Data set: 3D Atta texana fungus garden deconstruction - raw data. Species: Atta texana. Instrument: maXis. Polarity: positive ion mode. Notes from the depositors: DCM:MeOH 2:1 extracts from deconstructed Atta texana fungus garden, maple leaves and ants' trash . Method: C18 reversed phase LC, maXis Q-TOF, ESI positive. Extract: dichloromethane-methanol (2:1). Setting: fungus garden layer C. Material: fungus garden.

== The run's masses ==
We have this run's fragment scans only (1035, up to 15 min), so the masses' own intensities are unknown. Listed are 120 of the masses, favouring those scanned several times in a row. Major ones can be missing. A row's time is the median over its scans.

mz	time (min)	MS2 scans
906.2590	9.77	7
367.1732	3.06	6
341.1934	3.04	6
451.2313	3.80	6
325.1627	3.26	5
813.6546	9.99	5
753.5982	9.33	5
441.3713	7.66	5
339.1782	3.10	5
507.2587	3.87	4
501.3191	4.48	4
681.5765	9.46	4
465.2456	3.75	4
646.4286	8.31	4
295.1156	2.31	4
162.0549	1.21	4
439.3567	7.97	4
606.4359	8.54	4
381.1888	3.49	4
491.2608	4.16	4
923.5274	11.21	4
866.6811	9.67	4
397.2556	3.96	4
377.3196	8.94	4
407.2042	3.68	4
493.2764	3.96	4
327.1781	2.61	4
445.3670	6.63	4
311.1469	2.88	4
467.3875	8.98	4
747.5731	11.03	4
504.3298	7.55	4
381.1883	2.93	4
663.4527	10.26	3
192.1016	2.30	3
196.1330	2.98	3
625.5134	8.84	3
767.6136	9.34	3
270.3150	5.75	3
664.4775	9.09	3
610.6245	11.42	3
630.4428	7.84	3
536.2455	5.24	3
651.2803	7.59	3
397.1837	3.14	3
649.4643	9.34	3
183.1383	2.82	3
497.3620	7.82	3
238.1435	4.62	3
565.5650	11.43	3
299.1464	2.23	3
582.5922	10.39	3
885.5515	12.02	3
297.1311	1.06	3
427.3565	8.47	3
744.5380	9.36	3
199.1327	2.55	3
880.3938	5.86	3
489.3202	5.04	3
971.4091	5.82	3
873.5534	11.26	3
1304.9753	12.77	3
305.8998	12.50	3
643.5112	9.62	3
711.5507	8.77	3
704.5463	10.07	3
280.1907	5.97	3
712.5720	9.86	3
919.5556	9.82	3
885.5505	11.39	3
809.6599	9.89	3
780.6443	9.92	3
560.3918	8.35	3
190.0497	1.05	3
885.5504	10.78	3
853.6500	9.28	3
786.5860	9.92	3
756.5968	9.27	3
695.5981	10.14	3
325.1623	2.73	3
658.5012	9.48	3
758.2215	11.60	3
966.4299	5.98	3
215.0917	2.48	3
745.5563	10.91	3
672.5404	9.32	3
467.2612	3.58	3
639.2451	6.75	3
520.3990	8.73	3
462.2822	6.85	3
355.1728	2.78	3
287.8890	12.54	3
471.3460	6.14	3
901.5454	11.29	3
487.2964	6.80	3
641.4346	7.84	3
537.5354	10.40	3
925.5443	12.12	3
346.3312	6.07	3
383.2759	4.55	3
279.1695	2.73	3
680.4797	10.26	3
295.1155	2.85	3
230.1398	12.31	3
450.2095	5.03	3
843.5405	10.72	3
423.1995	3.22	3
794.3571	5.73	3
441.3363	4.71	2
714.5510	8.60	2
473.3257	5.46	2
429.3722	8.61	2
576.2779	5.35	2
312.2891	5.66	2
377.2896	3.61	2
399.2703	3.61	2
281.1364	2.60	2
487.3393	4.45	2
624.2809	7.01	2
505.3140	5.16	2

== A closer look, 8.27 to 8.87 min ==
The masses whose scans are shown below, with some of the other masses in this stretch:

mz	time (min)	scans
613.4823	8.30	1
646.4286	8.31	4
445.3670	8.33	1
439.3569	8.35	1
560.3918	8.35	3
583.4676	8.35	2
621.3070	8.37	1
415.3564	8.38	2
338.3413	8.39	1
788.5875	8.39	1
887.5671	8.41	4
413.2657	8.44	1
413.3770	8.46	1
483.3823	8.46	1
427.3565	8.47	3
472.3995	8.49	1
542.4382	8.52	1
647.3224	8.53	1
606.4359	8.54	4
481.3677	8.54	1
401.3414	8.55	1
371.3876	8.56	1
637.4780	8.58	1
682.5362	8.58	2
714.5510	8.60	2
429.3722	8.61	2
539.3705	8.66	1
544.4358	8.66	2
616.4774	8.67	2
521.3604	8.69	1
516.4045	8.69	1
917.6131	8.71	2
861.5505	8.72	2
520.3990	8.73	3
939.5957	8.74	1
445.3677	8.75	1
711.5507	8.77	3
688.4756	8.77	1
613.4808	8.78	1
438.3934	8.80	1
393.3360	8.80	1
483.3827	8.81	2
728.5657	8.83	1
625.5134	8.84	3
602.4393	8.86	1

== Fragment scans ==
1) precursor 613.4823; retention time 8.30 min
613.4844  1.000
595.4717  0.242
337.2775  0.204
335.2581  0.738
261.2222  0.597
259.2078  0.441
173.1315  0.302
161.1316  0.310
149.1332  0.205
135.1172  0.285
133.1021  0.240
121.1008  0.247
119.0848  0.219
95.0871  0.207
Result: C39H65O5+; most likely C39H64O5 as [M+H]+. No structure assigned. (p = 0.94). Likely class: Glycerolipids.
Peaks: m/z 119.0848 C9H11+; m/z 121.1008 C9H13+; m/z 135.1172 C10H15+; m/z 149.1332 C11H17+; m/z 161.1316 C12H17+; m/z 173.1315 C13H17+; m/z 261.2222 C18H29O+; m/z 335.2581 C21H35O3+; m/z 595.4717 C39H63O4+ (H2O lost); m/z 613.4844 C39H65O5+ (precursor)

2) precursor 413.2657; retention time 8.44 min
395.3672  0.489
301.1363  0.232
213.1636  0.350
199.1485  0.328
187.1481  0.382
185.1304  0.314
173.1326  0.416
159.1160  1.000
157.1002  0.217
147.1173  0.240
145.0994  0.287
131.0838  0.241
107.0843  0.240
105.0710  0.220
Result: C24H38NaO4+; most likely C24H38O4 as [M+Na]+. No structure assigned. (p = 0.91).
Peaks: m/z 147.1173 C11H15+; m/z 157.1002 C12H13+; m/z 159.1160 C12H15+; m/z 173.1326 C13H17+; m/z 187.1481 C14H19+; m/z 199.1485 C15H19+; m/z 213.1636 C16H21+

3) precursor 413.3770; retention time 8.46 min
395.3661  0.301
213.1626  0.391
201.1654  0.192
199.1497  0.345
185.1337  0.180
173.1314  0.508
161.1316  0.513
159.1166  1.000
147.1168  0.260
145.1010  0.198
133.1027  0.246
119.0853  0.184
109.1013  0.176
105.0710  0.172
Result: Composition C29H49O+; not identified further. (p = 0.99). Likely class: Steroids and steroid derivatives.
Peaks: m/z 109.1013 C8H13+; m/z 119.0853 C9H11+; m/z 145.1010 C11H13+; m/z 147.1168 C11H15+; m/z 159.1166 C12H15+; m/z 161.1316 C12H17+; m/z 173.1314 C13H17+; m/z 213.1626 C16H21+; m/z 395.3661 C29H47+ (H2O lost)

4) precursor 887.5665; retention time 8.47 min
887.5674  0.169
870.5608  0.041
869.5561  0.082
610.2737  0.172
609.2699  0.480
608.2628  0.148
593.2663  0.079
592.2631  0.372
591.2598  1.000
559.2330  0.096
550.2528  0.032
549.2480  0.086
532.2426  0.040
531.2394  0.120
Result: Best ion formula, uncertain: C55H75N4O6+. Another ion of the same compound would help confirm this. (p = 0.59).
Peaks: m/z 531.2394 C33H31N4O3+; m/z 549.2480 C33H33N4O4+; m/z 559.2330 C34H31N4O4+; m/z 591.2598 C35H35N4O5+; m/z 608.2628 C35H36N4O6+•; m/z 609.2699 C35H37N4O6+; m/z 869.5561 C55H73N4O5+ (H2O lost); m/z 887.5674 C55H75N4O6+ (precursor)

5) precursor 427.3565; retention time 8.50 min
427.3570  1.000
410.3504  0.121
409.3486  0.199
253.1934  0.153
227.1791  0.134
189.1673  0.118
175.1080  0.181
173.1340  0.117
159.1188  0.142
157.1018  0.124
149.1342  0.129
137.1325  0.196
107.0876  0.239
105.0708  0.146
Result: Composition C29H47O2+; not identified further.

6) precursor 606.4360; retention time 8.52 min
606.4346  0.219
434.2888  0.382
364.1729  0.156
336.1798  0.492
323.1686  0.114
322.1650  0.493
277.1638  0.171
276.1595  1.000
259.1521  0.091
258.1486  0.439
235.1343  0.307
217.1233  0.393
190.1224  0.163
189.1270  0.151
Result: Best ion formula, uncertain: C35H60NO7+. This scan alone may not settle the call. (p = 0.74).
Peaks: m/z 189.1270 C13H17O+; m/z 190.1224 C12H16NO+; m/z 235.1343 C17H17N+•; m/z 258.1486 C16H20NO2+; m/z 276.1595 C16H22NO3+; m/z 322.1650 C17H24NO5+; m/z 336.1798 C18H26NO5+; m/z 434.2888 C25H40NO5+ (C10H20O2 lost); m/z 606.4346 C35H60NO7+ (precursor)

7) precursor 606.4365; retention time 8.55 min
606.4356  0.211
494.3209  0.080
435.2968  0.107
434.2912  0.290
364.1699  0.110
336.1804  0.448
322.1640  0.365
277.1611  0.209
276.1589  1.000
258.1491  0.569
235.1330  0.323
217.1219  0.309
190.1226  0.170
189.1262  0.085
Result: Best ion formula, uncertain: C35H60NO7+. This scan alone may not settle the call. (p = 0.74).
Peaks: m/z 190.1226 C12H16NO+; m/z 217.1219 C14H17O2+; m/z 235.1330 C14H19O3+; m/z 258.1491 C16H20NO2+; m/z 276.1589 C16H22NO3+; m/z 322.1640 C17H24NO5+; m/z 336.1804 C18H26NO5+; m/z 434.2912 C25H40NO5+ (C10H20O2 lost); m/z 606.4356 C35H60NO7+ (precursor)

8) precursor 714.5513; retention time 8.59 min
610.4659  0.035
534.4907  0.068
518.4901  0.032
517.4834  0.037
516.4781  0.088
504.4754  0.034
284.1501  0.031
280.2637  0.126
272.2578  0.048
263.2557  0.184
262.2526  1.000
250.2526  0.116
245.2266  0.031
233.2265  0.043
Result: A weak lead: HexCer 34:2;O3, C40H75NO9, [M+H]+. (p = 0.52).
Peaks: m/z 233.2265 C17H29+; m/z 250.2526 C17H32N+; m/z 262.2526 C18H32N+; m/z 272.2578 C16H34NO2+; m/z 280.2637 C18H34NO+; m/z 516.4781 C34H62NO2+ (C6H14O7 lost)

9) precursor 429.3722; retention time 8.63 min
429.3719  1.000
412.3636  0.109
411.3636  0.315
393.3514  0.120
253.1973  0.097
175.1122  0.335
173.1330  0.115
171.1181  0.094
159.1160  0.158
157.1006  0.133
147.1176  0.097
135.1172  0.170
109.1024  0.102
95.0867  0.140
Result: C29H49O2+; most likely C29H48O2 as [M+H]+. No structure assigned. (p = 0.75).
Peaks: m/z 135.1172 C10H15+; m/z 147.1176 C11H15+; m/z 157.1006 C12H13+; m/z 159.1160 C12H15+; m/z 173.1330 C13H17+; m/z 175.1122 C12H15O+; m/z 393.3514 C29H45+ (2 H2O lost); m/z 411.3636 C29H47O+ (H2O lost); m/z 429.3719 C29H49O2+ (precursor)
Possible structures for C29H48O2 [M+H]+ (probability): 6alpha-hydroxystigmast-4-en-3-one, CCC(CCC(C)C1CCC2C3CC(O)C4=CC(=O)CCC4(C)C3CCC12C)C(C)C (0.06); CCC(CCC(C)C1CCC2C3C(=O)C=C4CC(O)CCC4(C)C3CCC12C)C(C)C (0.05); something else (0.89)

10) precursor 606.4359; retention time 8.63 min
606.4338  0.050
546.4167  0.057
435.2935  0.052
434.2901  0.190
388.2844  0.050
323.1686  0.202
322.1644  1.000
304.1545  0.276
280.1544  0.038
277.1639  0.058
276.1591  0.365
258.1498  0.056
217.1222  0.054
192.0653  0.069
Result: Best ion formula, uncertain: C35H60NO7+. This scan alone may not settle the call. (p = 0.80).
Peaks: m/z 192.0653 C10H10NO3+; m/z 217.1222 C14H17O2+; m/z 258.1498 C16H20NO2+; m/z 276.1591 C16H22NO3+; m/z 304.1545 C17H22NO4+; m/z 322.1644 C17H24NO5+; m/z 388.2844 C24H38NO3+; m/z 434.2901 C25H40NO5+ (C10H20O2 lost); m/z 546.4167 C33H56NO5+ (C2H4O2 lost); m/z 606.4338 C35H60NO7+ (precursor)

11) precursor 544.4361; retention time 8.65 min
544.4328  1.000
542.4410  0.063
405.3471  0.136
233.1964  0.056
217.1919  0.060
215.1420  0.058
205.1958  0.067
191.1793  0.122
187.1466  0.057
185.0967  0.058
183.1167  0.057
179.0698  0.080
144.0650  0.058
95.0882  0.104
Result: Best ion formula, uncertain: C34H58NO4+.

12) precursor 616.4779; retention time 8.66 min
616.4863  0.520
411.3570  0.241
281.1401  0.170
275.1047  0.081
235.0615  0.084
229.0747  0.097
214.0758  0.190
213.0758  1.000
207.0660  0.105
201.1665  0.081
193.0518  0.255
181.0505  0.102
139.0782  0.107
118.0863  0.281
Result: Reads as siloxane background ion. This scan alone may not settle the call. (p = 0.93)

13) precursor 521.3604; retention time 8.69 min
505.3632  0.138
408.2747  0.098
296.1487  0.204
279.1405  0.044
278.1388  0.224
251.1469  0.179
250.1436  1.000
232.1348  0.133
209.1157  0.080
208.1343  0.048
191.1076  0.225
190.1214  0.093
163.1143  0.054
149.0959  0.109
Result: Composition C32H50NaO4+; not identified further. This scan alone may not settle the call. Some main peaks are unassigned, so the spectrum may be mixed.

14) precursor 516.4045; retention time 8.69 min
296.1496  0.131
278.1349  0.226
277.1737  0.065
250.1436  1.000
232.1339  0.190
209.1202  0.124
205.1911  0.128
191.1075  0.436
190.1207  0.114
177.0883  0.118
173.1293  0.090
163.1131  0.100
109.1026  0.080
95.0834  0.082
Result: Best ion formula, uncertain: C32H54NO4+. (p = 0.83).
Peaks: m/z 191.1075 C12H15O2+; m/z 209.1202 C15H15N+•; m/z 232.1339 C14H18NO2+; m/z 250.1436 C14H20NO3+
Possible structures for C32H50O4 [M+NH4]+ (probability): Oleanolic acid 3-acetate, CC(=O)OC1CCC2(C)C(CCC3(C)C2CC=C2C4CC(C)(C)CCC4(C(=O)O)CCC23C)C1(C)C (0.14); something else (0.86)

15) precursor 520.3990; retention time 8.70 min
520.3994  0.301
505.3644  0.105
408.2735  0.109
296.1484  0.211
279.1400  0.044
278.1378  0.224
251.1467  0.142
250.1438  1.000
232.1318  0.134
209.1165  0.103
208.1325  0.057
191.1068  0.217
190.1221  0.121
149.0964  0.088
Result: Best ion formula, uncertain: C31H54NO5+. Another ion of the same compound would help confirm this. (p = 0.52).
Peaks: m/z 149.0964 C10H13O+; m/z 190.1221 C12H16NO+; m/z 191.1068 C12H15O2+; m/z 208.1325 C12H18NO2+; m/z 209.1165 C12H17O3+; m/z 232.1318 C14H18NO2+; m/z 250.1438 C14H20NO3+; m/z 278.1378 C15H20NO4+; m/z 296.1484 C15H22NO5+; m/z 408.2735 C23H38NO5+ (C8H16 lost); m/z 520.3994 C31H54NO5+ (precursor)

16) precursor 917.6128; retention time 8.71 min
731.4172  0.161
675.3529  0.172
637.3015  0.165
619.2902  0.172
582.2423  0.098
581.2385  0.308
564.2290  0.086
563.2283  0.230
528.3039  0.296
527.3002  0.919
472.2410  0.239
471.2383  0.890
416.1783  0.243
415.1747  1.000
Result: [M+H]+ of C56H84O10; best candidate, uncertain: CC(C)(C)c1cc(CCC(=O)OCC(CO)(COC(=O)CCc2cc(C(C)(C)C)c(O)c(C(C)(C)C)c2)COC(=O)CCc2cc(C(C)(C)C)c(O)c(C(C)(C)C)c2)cc(C(C)(C)C)c1O. This scan alone may not settle the call. (p = 0.60).
Peaks: m/z 415.1747 C23H27O7+; m/z 471.2383 C27H35O7+; m/z 527.3002 C31H43O7+; m/z 563.2283 C32H35O9+; m/z 581.2385 C32H37O10+; m/z 619.2902 C36H43O9+; m/z 637.3015 C36H45O10+; m/z 675.3529 C40H51O9+; m/z 731.4172 C44H59O9+ (C12H26O lost)
Possible structures for C56H84O10 [M+H]+ (probability): CC(C)(C)c1cc(CCC(=O)OCC(CO)(COC(=O)CCc2cc(C(C)(C)C)c(O)c(C(C)(C)C)c2)COC(=O)CCc2cc(C(C)(C)C)c(O)c(C(C)(C)C)c2)cc(C(C)(C)C)c1O (0.60); something else (0.40)

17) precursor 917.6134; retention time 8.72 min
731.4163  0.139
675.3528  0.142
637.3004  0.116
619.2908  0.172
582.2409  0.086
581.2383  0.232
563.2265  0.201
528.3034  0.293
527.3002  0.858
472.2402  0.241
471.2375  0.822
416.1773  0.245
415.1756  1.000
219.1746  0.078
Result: [M+H]+ of C56H84O10; best candidate, uncertain: CC(C)(C)c1cc(CCC(=O)OCC(CO)(COC(=O)CCc2cc(C(C)(C)C)c(O)c(C(C)(C)C)c2)COC(=O)CCc2cc(C(C)(C)C)c(O)c(C(C)(C)C)c2)cc(C(C)(C)C)c1O. This scan alone may not settle the call. (p = 0.68).
Peaks: m/z 219.1746 C15H23O+; m/z 415.1756 C23H27O7+; m/z 471.2375 C27H35O7+; m/z 527.3002 C31H43O7+; m/z 563.2265 C32H35O9+; m/z 581.2383 C32H37O10+; m/z 619.2908 C36H43O9+; m/z 637.3004 C36H45O10+; m/z 675.3528 C40H51O9+; m/z 731.4163 C44H59O9+ (C12H26O lost)
Possible structures for C56H84O10 [M+H]+ (probability): CC(C)(C)c1cc(CCC(=O)OCC(CO)(COC(=O)CCc2cc(C(C)(C)C)c(O)c(C(C)(C)C)c2)COC(=O)CCc2cc(C(C)(C)C)c(O)c(C(C)(C)C)c2)cc(C(C)(C)C)c1O (0.68); something else (0.32)

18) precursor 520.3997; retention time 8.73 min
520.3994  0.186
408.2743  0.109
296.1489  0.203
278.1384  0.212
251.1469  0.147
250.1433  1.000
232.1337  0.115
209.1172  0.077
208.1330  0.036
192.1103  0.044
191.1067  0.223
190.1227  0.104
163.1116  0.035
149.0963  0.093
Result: Candidate ion formulas, none certain: C31H54NO5+ 0.76. Under C31H54NO5+: fragment formulas: 408.2743 C23H38NO5+, 296.1489 C15H22NO5+, 278.1384 C15H20NO4+, 250.1433 C14H20NO3+, 232.1337 C14H18NO2+, 209.1172 C12H17O3+, 191.1067 C12H15O2+, 190.1227 C12H16NO+, 149.0963 C10H13O+.

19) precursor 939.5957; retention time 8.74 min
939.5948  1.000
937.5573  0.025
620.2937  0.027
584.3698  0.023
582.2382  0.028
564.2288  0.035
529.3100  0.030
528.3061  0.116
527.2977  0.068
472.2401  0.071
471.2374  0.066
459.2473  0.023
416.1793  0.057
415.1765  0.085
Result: Appears at about the same time as scan 16, and together they fit one molecule, C56H84O10, as [M+H]+ there and [M+Na]+ here. [M+Na]+ of C56H84O10; best candidate, uncertain: CC(C)(C)c1cc(CCC(=O)OCC(CO)(COC(=O)CCc2cc(C(C)(C)C)c(O)c(C(C)(C)C)c2)COC(=O)CCc2cc(C(C)(C)C)c(O)c(C(C)(C)C)c2)cc(C(C)(C)C)c1O. Another ion of the same compound would help confirm this. (p = 0.67).
Peaks: m/z 415.1765 C23H27O7+; m/z 416.1793 C21H29NaO7+•; m/z 472.2401 C34H32O2+•; m/z 620.2937 C34H45NaO9+•; m/z 939.5948 C56H84NaO10+ (precursor)

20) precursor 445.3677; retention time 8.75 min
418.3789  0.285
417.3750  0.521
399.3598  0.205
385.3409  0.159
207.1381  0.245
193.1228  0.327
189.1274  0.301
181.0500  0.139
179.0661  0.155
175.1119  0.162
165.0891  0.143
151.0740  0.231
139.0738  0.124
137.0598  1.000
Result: Best ion formula, uncertain: C29H49O3+. (p = 0.55).
Peaks: m/z 137.0598 C8H9O2+; m/z 175.1119 C12H15O+; m/z 189.1274 C13H17O+; m/z 193.1228 C12H17O2+; m/z 207.1381 C13H19O2+; m/z 399.3598 C28H47O+ (CH2O2 lost)

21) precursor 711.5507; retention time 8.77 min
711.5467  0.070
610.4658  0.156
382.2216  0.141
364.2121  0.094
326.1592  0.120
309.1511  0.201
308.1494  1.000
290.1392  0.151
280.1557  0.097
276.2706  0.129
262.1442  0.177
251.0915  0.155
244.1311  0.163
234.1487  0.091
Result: Candidate ion formulas, none certain: C40H75N2O8+ 0.32.

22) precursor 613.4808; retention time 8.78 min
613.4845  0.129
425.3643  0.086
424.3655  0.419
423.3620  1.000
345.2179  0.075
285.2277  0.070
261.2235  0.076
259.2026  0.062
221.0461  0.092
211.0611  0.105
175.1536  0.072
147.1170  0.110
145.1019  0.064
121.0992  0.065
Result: C39H65O5+; most likely C39H64O5 as [M+H]+. No structure assigned. (p = 0.90). Likely class: Glycerolipids. This scan alone may not settle the call.
Peaks: m/z 145.1019 C11H13+; m/z 147.1170 C11H15+; m/z 423.3620 C30H47O+ (C9H18O4 lost); m/z 613.4845 C39H65O5+ (precursor)

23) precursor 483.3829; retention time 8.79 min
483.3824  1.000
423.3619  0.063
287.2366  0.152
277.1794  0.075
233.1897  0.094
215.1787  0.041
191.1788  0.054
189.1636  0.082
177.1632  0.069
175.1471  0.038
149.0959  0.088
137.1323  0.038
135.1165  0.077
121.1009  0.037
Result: [M+H]+ of C32H50O3; a weak lead is CC(=O)OC1CCC2(C)C(CCC3(C)C2C(=O)C=C2C4C(C)C(C)CCC4(C)CCC23C)C1(C)C or something close to it. (p = 0.51). Likely class: Prenol lipids.
Peaks: m/z 121.1009 C9H13+; m/z 135.1165 C10H15+; m/z 137.1323 C10H17+; m/z 149.0959 C10H13O+; m/z 175.1471 C13H19+; m/z 177.1632 C13H21+; m/z 189.1636 C14H21+; m/z 191.1788 C14H23+; m/z 215.1787 C16H23+; m/z 233.1897 C16H25O+; m/z 277.1794 C17H25O3+; m/z 287.2366 C20H31O+ (C12H20O2 lost); m/z 423.3619 C30H47O+ (C2H4O2 lost); m/z 483.3824 C32H51O3+ (precursor)
Possible structures for C32H50O3 [M+H]+ (probability): CC(=O)OC1CCC2(C)C(CCC3(C)C2C(=O)C=C2C4C(C)C(C)CCC4(C)CCC23C)C1(C)C (0.17); CC(=O)OC1CCC2(C)C(CCC3(C)C2C(=O)C=C2C4CC(C)(C)CCC4(C)CCC23C)C1(C)C (0.09); CC(=O)OC1CCC2(C)C3=CC(=O)C4C5CC(C)(C)CCC5(C)CCC4(C)C3(C)CCC2C1(C)C (0.04); CC(=O)OC1CCC2(C)C(CCC3(C)C2C(=O)C=C2C4C(C(C)C)CCC4(C)CCC23C)C1(C)C (0.04); something else (0.66)

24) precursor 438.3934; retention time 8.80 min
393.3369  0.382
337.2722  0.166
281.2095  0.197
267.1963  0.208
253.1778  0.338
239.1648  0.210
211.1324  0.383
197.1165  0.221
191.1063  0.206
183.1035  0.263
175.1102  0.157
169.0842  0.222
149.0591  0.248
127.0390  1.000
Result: Best ion formula, uncertain: C27H52NO3+. This scan alone may not settle the call. (p = 0.81).
Peaks: m/z 127.0390 C6H7O3+; m/z 149.0591 C9H9O2+; m/z 191.1063 C12H15O2+; m/z 197.1165 C11H17O3+; m/z 211.1324 C12H19O3+; m/z 239.1648 C14H23O3+ (C13H29N lost); m/z 267.1963 C16H27O3+ (C11H25N lost); m/z 281.2095 C17H29O3+ (C10H23N lost); m/z 337.2722 C21H37O3+ (C6H15N lost); m/z 393.3369 C25H45O3+ (C2H7N lost)

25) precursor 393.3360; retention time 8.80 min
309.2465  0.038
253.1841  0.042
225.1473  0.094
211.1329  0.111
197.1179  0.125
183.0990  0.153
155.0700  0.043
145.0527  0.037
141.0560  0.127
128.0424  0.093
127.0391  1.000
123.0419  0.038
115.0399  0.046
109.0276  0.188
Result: Best ion formula, uncertain: C25H45O3+. This scan alone may not settle the call. (p = 0.81).
Peaks: m/z 109.0276 C6H5O2+; m/z 127.0391 C6H7O3+; m/z 155.0700 C8H11O3+; m/z 197.1179 C11H17O3+ (C14H28 lost); m/z 211.1329 C12H19O3+ (C13H26 lost); m/z 225.1473 C13H21O3+ (C12H24 lost)
Possible structures for C25H44O3 [M+H]+ (probability): CCC1C(O)C2C3CCC(C(C)CCO)C3(C)CCC2C2(C)CCC(O)CC12 (0.09); 3-(8-butylpentadecan-8-yloxy)benzene-1,2-diol, CCCCCCCC(CCCC)(CCCCCCC)Oc1cccc(O)c1O (0.04); 3-(6-pentyltetradecan-6-yloxy)benzene-1,2-diol, CCCCCCCCC(CCCCC)(CCCCC)Oc1cccc(O)c1O (0.04); 3-(7-hexyltridecan-7-yloxy)benzene-1,2-diol, CCCCCCC(CCCCCC)(CCCCCC)Oc1cccc(O)c1O (0.03); something else (0.80)

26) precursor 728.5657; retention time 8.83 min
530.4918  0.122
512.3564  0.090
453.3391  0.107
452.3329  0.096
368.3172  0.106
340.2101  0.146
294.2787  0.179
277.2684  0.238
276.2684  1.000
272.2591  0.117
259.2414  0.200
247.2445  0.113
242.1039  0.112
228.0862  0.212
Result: Likely the lipid HexCer 35:2;O3 (C41H77NO9, [M+H]+). (p = 0.89).
Peaks: m/z 228.0862 C10H14NO5+; m/z 259.2414 C19H31+; m/z 272.2591 C16H34NO2+; m/z 276.2684 C19H34N+; m/z 294.2787 C19H36NO+; m/z 340.2101 C18H30NO5+; m/z 368.3172 C22H42NO3+; m/z 512.3564 C28H50NO7+; m/z 530.4918 C35H64NO2+ (C6H14O7 lost)

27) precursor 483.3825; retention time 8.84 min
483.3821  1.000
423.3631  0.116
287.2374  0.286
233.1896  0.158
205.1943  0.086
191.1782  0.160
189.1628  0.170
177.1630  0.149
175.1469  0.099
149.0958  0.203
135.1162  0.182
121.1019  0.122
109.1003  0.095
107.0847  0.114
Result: [M+H]+ of C32H50O3; a weak lead is CC(=O)OC1CCC2(C)C(CCC3(C)C2C(=O)C=C2C4C(C)C(C)CCC4(C)CCC23C)C1(C)C or something close to it. (p = 0.50). Likely class: Prenol lipids.
Peaks: m/z 107.0847 C8H11+; m/z 109.1003 C8H13+; m/z 121.1019 C9H13+; m/z 135.1162 C10H15+; m/z 149.0958 C10H13O+; m/z 177.1630 C13H21+; m/z 189.1628 C14H21+; m/z 205.1943 C15H25+; m/z 233.1896 C16H25O+; m/z 287.2374 C20H31O+ (C12H20O2 lost); m/z 423.3631 C30H47O+ (C2H4O2 lost); m/z 483.3821 C32H51O3+ (precursor)
Possible structures for C32H50O3 [M+H]+ (probability): CC(=O)OC1CCC2(C)C(CCC3(C)C2C(=O)C=C2C4C(C)C(C)CCC4(C)CCC23C)C1(C)C (0.17); CC(=O)OC1CCC2(C)C(CCC3(C)C2C(=O)C=C2C4CC(C)(C)CCC4(C)CCC23C)C1(C)C (0.09); CC(=O)OC1CCC2(C)C3=CC(=O)C4C5CC(C)(C)CCC5(C)CCC4(C)C3(C)CCC2C1(C)C (0.04); CC(=O)OC1CCC2(C)C(CCC3(C)C2C(=O)C=C2C4C(C(C)C)CCC4(C)CCC23C)C1(C)C (0.04); something else (0.66)

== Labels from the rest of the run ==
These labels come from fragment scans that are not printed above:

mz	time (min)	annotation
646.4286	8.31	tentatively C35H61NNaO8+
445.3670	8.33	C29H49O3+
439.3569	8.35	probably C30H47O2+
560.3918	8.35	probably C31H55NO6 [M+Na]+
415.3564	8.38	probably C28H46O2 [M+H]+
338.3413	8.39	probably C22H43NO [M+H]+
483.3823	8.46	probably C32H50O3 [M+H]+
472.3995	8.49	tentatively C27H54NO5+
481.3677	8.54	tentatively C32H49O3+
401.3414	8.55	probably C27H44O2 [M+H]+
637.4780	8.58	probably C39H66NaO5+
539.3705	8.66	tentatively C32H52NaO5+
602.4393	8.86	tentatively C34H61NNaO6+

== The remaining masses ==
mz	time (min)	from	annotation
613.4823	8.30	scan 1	probably C39H64O5 [M+H]+
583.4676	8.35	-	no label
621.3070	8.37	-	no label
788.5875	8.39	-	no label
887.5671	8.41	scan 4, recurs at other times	tentatively C55H75N4O6+ (perhaps background, or a peak's tail)
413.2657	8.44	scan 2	probably C24H38O4 [M+Na]+
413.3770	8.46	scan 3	C29H49O+
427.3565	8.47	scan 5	probably C29H47O2+
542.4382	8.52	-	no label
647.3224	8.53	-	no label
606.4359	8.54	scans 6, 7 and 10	tentatively C35H60NO7+
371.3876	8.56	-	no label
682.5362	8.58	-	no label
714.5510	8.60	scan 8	tentatively HexCer 34:2;O3, C40H75NO9 [M+H]+
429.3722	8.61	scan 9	probably C29H48O2 [M+H]+
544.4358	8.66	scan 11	tentatively C34H58NO4+
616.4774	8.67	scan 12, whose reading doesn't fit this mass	no label
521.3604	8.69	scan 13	probably C32H50NaO4+ (the spectrum may be mixed)
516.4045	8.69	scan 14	tentatively C32H54NO4+
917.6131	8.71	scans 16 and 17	tentatively CC(C)(C)c1cc(CCC(=O)OCC(CO)(COC(=O)CCc2cc(C(C)(C)C)c(O)c(C(C)(C)C)c2)COC(=O)CCc2cc(C(C)(C)C)c(O)c(C(C)(C)C)c2)cc(C(C)(C)C)c1O, C56H84O10 [M+H]+, usually a lab contaminant
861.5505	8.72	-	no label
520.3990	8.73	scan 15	tentatively C31H54NO5+
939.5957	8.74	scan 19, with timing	probably [M+Na]+ of the molecule that gives 917.6131 (C56H84O10), usually a lab contaminant
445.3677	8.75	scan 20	tentatively C29H49O3+
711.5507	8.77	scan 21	no label
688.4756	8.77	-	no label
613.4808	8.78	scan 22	probably C39H64O5 [M+H]+
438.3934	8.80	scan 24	tentatively C27H52NO3+
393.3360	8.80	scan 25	tentatively C25H45O3+
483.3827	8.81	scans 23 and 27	tentatively CC(=O)OC1CCC2(C)C(CCC3(C)C2C(=O)C=C2C4C(C)C(C)CCC4(C)CCC23C)C1(C)C or an isomer, C32H50O3 [M+H]+
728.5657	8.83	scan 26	likely HexCer 35:2;O3, C41H77NO9 [M+H]+
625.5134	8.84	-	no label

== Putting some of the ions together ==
- At 8.71 min, 2 masses probably come from one molecule, tentatively CC(C)(C)c1cc(CCC(=O)OCC(CO)(COC(=O)CCc2cc(C(C)(C)C)c(O)c(C(C)(C)C)c2)COC(=O)CCc2cc(C(C)(C)C)c(O)c(C(C)(C)C)c2)cc(C(C)(C)C)c1O (C56H84O10), usually a lab contaminant: 917.6131 [M+H]+ and 939.5957 [M+Na]+.